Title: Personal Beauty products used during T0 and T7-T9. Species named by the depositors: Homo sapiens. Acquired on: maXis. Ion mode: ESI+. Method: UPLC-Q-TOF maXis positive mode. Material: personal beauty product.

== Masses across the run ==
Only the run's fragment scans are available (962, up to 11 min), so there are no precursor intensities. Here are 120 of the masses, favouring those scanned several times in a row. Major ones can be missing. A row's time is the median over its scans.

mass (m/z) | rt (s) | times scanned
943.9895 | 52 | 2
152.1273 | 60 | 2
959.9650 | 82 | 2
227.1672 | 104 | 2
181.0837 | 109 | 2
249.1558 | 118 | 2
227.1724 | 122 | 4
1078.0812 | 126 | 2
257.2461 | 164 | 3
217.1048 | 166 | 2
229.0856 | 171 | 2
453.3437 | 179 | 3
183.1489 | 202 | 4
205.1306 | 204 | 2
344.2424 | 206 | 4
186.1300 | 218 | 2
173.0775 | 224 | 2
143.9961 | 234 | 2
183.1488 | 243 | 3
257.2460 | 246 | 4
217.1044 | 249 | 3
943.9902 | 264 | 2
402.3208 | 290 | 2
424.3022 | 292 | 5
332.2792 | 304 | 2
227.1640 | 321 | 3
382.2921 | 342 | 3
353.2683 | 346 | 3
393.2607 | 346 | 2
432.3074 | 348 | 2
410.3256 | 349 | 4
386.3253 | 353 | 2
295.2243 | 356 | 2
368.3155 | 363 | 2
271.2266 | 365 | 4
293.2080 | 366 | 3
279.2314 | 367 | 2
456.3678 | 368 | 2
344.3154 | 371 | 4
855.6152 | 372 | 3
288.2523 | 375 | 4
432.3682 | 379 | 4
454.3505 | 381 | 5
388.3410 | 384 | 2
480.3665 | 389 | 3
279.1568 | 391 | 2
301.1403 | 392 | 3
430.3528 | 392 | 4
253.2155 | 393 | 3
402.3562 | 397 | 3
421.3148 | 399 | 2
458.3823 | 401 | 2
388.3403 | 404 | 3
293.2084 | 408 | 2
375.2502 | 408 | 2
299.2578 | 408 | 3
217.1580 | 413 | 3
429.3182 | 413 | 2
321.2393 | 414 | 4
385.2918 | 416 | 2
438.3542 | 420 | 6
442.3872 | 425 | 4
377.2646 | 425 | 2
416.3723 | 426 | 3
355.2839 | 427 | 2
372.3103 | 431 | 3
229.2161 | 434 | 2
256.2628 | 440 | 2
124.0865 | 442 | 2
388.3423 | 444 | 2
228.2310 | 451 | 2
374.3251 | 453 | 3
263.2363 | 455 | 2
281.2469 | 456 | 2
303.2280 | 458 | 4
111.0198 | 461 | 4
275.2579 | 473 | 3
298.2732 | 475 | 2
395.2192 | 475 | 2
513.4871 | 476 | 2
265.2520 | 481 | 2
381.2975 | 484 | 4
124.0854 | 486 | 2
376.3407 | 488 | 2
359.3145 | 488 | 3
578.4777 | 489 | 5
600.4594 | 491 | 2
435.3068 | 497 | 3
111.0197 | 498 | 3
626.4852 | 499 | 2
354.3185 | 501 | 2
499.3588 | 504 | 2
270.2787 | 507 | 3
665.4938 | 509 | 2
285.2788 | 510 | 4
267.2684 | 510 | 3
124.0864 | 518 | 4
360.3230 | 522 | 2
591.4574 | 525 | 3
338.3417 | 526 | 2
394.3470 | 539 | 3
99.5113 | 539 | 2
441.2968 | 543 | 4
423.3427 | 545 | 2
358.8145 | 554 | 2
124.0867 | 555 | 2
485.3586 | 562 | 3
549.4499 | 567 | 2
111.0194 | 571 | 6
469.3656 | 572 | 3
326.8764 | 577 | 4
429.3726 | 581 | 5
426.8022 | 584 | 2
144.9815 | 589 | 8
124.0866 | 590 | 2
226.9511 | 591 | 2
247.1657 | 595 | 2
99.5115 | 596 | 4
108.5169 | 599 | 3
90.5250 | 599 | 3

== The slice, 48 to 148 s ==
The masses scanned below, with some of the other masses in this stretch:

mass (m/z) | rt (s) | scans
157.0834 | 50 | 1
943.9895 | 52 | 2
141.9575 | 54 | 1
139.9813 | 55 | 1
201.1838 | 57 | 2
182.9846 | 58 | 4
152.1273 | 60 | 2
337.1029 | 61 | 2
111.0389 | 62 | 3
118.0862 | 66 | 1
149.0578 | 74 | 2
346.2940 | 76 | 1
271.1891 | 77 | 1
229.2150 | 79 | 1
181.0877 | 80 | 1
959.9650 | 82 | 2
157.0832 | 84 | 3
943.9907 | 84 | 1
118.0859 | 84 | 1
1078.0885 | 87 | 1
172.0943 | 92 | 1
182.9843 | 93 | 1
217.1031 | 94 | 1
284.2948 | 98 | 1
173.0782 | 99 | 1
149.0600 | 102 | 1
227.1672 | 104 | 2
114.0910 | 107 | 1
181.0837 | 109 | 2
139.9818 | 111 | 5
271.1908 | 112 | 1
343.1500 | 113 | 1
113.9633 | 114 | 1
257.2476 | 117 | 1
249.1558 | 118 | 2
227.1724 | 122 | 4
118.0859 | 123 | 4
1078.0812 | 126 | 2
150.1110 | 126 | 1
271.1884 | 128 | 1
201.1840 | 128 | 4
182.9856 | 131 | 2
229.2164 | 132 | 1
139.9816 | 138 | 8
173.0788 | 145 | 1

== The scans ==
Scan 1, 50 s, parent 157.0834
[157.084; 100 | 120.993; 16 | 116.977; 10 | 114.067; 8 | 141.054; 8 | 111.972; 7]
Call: Ion formula probably C6H14NaO3+. This ion alone may not settle the call.

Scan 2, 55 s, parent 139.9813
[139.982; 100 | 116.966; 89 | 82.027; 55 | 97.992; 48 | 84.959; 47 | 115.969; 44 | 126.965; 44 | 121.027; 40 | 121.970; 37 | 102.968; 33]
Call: Reads as inorganic or metal-containing ion. Confidence 0.80.

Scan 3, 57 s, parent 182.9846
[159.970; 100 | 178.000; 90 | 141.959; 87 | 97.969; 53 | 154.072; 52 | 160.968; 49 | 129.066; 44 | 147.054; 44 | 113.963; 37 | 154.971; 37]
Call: Reads as inorganic or metal-containing ion. A better scan would help confirm this. Confidence 0.78.

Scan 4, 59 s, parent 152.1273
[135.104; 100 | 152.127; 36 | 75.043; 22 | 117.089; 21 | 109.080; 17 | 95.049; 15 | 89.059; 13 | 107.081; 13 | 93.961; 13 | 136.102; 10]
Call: The ion is C6H18NO3+. A better scan would help confirm this.

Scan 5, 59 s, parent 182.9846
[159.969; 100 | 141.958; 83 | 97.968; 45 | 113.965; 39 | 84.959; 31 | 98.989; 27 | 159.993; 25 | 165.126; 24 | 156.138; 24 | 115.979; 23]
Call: Reads as inorganic or metal-containing ion. Confidence 0.80.

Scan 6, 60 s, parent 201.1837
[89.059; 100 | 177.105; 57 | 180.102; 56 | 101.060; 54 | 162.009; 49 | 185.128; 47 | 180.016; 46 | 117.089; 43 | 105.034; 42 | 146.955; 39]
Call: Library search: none. No formula scored well. Fragments with one fitting formula: 89.059 C4H9O2+. Often a marker: 89.059 (polyethylene glycol unit); isomers are possible.

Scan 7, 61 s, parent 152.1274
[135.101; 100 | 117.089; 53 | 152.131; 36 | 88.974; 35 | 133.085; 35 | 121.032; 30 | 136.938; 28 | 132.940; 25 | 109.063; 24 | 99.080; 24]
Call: The ion is C6H18NO3+. A better scan would help confirm this. Much of the strong signal is not assigned to this ion.

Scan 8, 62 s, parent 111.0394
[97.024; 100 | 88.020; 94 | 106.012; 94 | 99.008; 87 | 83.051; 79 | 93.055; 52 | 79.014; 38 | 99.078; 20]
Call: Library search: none. No formula scored well. Precursor loses CH4O to 79.014.

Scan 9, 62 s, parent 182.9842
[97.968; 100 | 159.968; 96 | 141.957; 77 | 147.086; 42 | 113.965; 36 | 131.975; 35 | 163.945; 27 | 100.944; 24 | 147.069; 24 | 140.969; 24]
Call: Reads as inorganic or metal-containing ion. A better scan would help confirm this. Confidence 0.77.

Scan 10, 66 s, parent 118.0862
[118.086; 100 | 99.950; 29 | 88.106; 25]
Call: Ion formula probably C5H12NO2+. A better scan would help confirm this.

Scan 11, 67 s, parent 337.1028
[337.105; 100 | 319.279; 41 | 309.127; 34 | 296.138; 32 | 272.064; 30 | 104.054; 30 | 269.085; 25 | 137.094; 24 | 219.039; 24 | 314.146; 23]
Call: Ion formula probably C18H18NaO5+. This ion alone may not settle the call. Much of the strong signal is not assigned to this ion.

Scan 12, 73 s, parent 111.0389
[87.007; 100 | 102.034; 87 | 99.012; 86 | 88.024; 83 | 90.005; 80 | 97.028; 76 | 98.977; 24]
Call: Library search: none. No formula scored well.

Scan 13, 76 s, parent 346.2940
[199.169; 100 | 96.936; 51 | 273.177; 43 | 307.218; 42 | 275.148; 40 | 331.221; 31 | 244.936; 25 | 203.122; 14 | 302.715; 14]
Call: Ion formula probably C19H40NO4+. A better scan would help confirm this. Much of the strong signal is not assigned to this ion.

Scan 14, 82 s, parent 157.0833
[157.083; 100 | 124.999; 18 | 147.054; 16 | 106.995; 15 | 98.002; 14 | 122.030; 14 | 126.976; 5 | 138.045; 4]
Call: Ion formula probably C6H14NaO3+. This ion alone may not settle the call.

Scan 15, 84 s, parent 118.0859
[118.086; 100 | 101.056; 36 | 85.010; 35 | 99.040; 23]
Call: Ion formula probably C5H12NO2+.

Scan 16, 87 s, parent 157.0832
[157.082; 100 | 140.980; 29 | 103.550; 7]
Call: Ion formula probably C6H14NaO3+. This ion alone may not settle the call.

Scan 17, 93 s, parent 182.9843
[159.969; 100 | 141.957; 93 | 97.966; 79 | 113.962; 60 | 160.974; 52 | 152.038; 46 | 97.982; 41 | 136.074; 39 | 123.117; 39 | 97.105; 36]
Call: Reads as inorganic or metal-containing ion. A better scan would help confirm this. Confidence 0.75.

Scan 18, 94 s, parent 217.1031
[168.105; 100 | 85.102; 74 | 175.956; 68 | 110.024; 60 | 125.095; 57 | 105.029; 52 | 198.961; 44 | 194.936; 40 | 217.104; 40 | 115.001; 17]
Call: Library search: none. No formula scored well.

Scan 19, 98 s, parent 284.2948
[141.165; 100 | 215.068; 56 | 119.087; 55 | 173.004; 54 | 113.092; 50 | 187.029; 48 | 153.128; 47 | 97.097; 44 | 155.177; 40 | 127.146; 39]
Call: The ion is C18H38NO+. Much of the strong signal is not assigned to this ion.

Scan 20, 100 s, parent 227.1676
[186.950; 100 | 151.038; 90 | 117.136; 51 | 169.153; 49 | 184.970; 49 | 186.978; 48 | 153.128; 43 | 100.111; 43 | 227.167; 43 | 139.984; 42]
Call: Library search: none. No formula scored well.

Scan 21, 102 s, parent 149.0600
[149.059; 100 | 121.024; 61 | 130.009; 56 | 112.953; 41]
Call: Ion formula probably C9H9O2+. Much of the strong signal is not assigned to this ion.

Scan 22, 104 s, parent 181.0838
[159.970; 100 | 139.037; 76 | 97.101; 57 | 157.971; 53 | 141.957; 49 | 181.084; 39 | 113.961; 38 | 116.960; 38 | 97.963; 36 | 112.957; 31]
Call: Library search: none. No formula scored well. Precursor loses C3H6 to 139.037. Fragments with one fitting formula: 97.101 C7H13+.

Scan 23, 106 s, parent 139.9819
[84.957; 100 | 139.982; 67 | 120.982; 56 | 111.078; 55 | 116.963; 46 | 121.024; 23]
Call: Reads as inorganic or metal-containing ion. A better scan would help confirm this. Confidence 0.62.

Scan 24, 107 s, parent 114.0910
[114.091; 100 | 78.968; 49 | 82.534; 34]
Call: The ion is C6H12NO+. A better scan would help confirm this.

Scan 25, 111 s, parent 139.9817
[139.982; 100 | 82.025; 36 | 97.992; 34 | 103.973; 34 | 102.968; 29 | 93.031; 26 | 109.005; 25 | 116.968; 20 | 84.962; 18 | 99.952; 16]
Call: Reads as inorganic or metal-containing ion. A better scan would help confirm this. Confidence 0.60.

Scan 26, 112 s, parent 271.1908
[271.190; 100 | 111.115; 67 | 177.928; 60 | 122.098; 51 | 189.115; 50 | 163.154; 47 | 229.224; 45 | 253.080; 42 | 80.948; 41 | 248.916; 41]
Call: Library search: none. No formula scored well. Fragments with one fitting formula: 163.154 C6H19N4O+, 122.098 C8H12N+.

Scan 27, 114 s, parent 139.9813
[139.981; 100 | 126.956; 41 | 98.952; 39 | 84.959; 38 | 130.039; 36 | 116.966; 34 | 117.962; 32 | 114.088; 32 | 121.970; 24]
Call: Reads as inorganic or metal-containing ion. A better scan would help confirm this. Confidence 0.63.

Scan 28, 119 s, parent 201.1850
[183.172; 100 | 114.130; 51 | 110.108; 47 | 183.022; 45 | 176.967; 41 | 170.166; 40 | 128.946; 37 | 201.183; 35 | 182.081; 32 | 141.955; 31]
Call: Ion formula probably C12H25O2+. Much of the strong signal is not assigned to this ion.

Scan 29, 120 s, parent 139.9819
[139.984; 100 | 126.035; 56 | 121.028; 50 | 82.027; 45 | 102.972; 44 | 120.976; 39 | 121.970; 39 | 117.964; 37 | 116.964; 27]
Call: Reads as inorganic or metal-containing ion. A better scan would help confirm this. Confidence 0.74.

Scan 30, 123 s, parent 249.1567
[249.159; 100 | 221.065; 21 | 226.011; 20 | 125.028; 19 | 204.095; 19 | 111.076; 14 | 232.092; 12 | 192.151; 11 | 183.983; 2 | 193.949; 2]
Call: Ion formula probably C12H22N2NaO2+. This ion alone may not settle the call. Much of the strong signal is not assigned to this ion.

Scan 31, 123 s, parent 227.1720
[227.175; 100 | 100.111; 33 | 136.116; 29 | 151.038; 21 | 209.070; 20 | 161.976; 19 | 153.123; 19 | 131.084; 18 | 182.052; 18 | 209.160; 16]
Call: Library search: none. No formula scored well. Precursor loses H2O to 209.160. Fragments with one fitting formula: 100.111 C6H14N+.

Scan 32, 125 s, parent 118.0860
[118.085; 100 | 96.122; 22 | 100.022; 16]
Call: Ion formula probably C5H12NO2+. A better scan would help confirm this.

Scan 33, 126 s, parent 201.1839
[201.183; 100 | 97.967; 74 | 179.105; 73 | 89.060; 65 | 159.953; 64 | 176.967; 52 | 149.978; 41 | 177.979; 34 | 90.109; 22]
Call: Ion formula probably C12H25O2+. A better scan would help confirm this. Much of the strong signal is not assigned to this ion.

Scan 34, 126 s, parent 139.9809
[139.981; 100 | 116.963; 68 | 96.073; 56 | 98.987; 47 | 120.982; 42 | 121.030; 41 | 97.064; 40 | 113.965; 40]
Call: Reads as inorganic or metal-containing ion. A better scan would help confirm this. Confidence 0.70.

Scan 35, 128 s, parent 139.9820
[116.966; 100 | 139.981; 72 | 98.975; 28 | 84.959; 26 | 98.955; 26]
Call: Reads as inorganic or metal-containing ion. A better scan would help confirm this. Confidence 0.74.

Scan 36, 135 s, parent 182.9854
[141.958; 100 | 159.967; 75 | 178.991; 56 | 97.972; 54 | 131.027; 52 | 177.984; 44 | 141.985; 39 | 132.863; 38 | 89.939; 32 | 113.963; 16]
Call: Reads as inorganic or metal-containing ion. A better scan would help confirm this. Confidence 0.73.

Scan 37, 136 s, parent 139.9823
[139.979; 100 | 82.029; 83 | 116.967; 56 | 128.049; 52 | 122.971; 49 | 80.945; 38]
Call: Reads as inorganic or metal-containing ion. A better scan would help confirm this. Confidence 0.69.

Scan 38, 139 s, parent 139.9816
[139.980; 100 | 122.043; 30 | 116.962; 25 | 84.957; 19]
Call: Reads as inorganic or metal-containing ion. A better scan would help confirm this. Confidence 0.72.

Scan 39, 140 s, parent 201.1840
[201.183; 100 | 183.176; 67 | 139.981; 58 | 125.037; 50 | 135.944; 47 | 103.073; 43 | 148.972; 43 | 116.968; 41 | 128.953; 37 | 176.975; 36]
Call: Ion formula probably C12H25O2+. A better scan would help confirm this. Much of the strong signal is not assigned to this ion.

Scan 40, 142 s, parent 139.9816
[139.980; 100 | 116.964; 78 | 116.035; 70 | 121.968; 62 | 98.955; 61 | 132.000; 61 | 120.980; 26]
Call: Reads as inorganic or metal-containing ion. A better scan would help confirm this. Confidence 0.70.

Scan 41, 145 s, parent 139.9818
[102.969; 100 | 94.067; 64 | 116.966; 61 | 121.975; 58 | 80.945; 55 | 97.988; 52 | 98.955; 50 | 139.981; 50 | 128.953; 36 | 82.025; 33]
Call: Reads as inorganic or metal-containing ion. A better scan would help confirm this. Confidence 0.52.

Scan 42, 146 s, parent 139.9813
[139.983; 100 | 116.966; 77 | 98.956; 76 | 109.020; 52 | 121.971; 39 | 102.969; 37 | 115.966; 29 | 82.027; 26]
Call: Reads as inorganic or metal-containing ion. A better scan would help confirm this. Confidence 0.75.

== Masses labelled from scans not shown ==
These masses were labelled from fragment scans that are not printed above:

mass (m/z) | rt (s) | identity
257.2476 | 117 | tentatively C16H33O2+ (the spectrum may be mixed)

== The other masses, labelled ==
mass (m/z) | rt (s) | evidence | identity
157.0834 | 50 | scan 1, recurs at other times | tentatively C6H14NaO3+ (perhaps background, or a peak's tail)
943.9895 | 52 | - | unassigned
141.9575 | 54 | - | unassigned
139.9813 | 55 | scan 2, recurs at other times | probably an inorganic or metal-containing ion (perhaps background, or a peak's tail)
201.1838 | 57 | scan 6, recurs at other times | unassigned (perhaps background, or a peak's tail)
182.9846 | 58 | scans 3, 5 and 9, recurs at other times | probably an inorganic or metal-containing ion (perhaps background, or a peak's tail)
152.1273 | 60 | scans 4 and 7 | probably C6H18NO3+
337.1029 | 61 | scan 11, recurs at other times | tentatively C18H18NaO5+ (the spectrum may be mixed) (perhaps background, or a peak's tail)
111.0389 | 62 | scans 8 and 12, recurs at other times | unassigned (perhaps background, or a peak's tail)
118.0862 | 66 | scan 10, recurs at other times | tentatively C5H12NO2+ (perhaps background, or a peak's tail)
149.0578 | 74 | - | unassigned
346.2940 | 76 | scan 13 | tentatively C19H40NO4+ (the spectrum may be mixed)
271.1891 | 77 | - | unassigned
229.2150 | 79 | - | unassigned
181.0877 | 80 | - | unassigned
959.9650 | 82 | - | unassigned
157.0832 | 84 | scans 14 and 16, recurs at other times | tentatively C6H14NaO3+ (perhaps background, or a peak's tail)
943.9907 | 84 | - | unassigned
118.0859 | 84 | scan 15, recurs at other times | tentatively C5H12NO2+ (perhaps background, or a peak's tail)
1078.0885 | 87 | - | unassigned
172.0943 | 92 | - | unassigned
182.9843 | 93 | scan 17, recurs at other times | probably an inorganic or metal-containing ion (perhaps background, or a peak's tail)
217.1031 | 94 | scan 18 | unassigned
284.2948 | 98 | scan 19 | probably C18H38NO+ (the spectrum may be mixed)
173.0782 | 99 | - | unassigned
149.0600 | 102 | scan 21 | tentatively C9H9O2+ (the spectrum may be mixed)
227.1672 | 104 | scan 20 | unassigned
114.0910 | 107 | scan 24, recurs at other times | probably C6H12NO+ (perhaps background, or a peak's tail)
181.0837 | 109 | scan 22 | unassigned
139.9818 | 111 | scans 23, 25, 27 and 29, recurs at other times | probably an inorganic or metal-containing ion (perhaps background, or a peak's tail)
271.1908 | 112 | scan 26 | unassigned
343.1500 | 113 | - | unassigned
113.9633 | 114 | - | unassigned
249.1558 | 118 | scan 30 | tentatively C12H22N2NaO2+ (the spectrum may be mixed)
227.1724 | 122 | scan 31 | unassigned
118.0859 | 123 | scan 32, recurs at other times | tentatively C5H12NO2+ (perhaps background, or a peak's tail)
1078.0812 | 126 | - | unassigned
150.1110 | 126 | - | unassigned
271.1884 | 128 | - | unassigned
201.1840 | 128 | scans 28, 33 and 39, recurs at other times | tentatively C12H25O2+ (the spectrum may be mixed) (perhaps background, or a peak's tail)
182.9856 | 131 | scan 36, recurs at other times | probably an inorganic or metal-containing ion (perhaps background, or a peak's tail)
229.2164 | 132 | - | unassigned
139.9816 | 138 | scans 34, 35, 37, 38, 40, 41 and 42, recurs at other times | probably an inorganic or metal-containing ion (perhaps background, or a peak's tail)
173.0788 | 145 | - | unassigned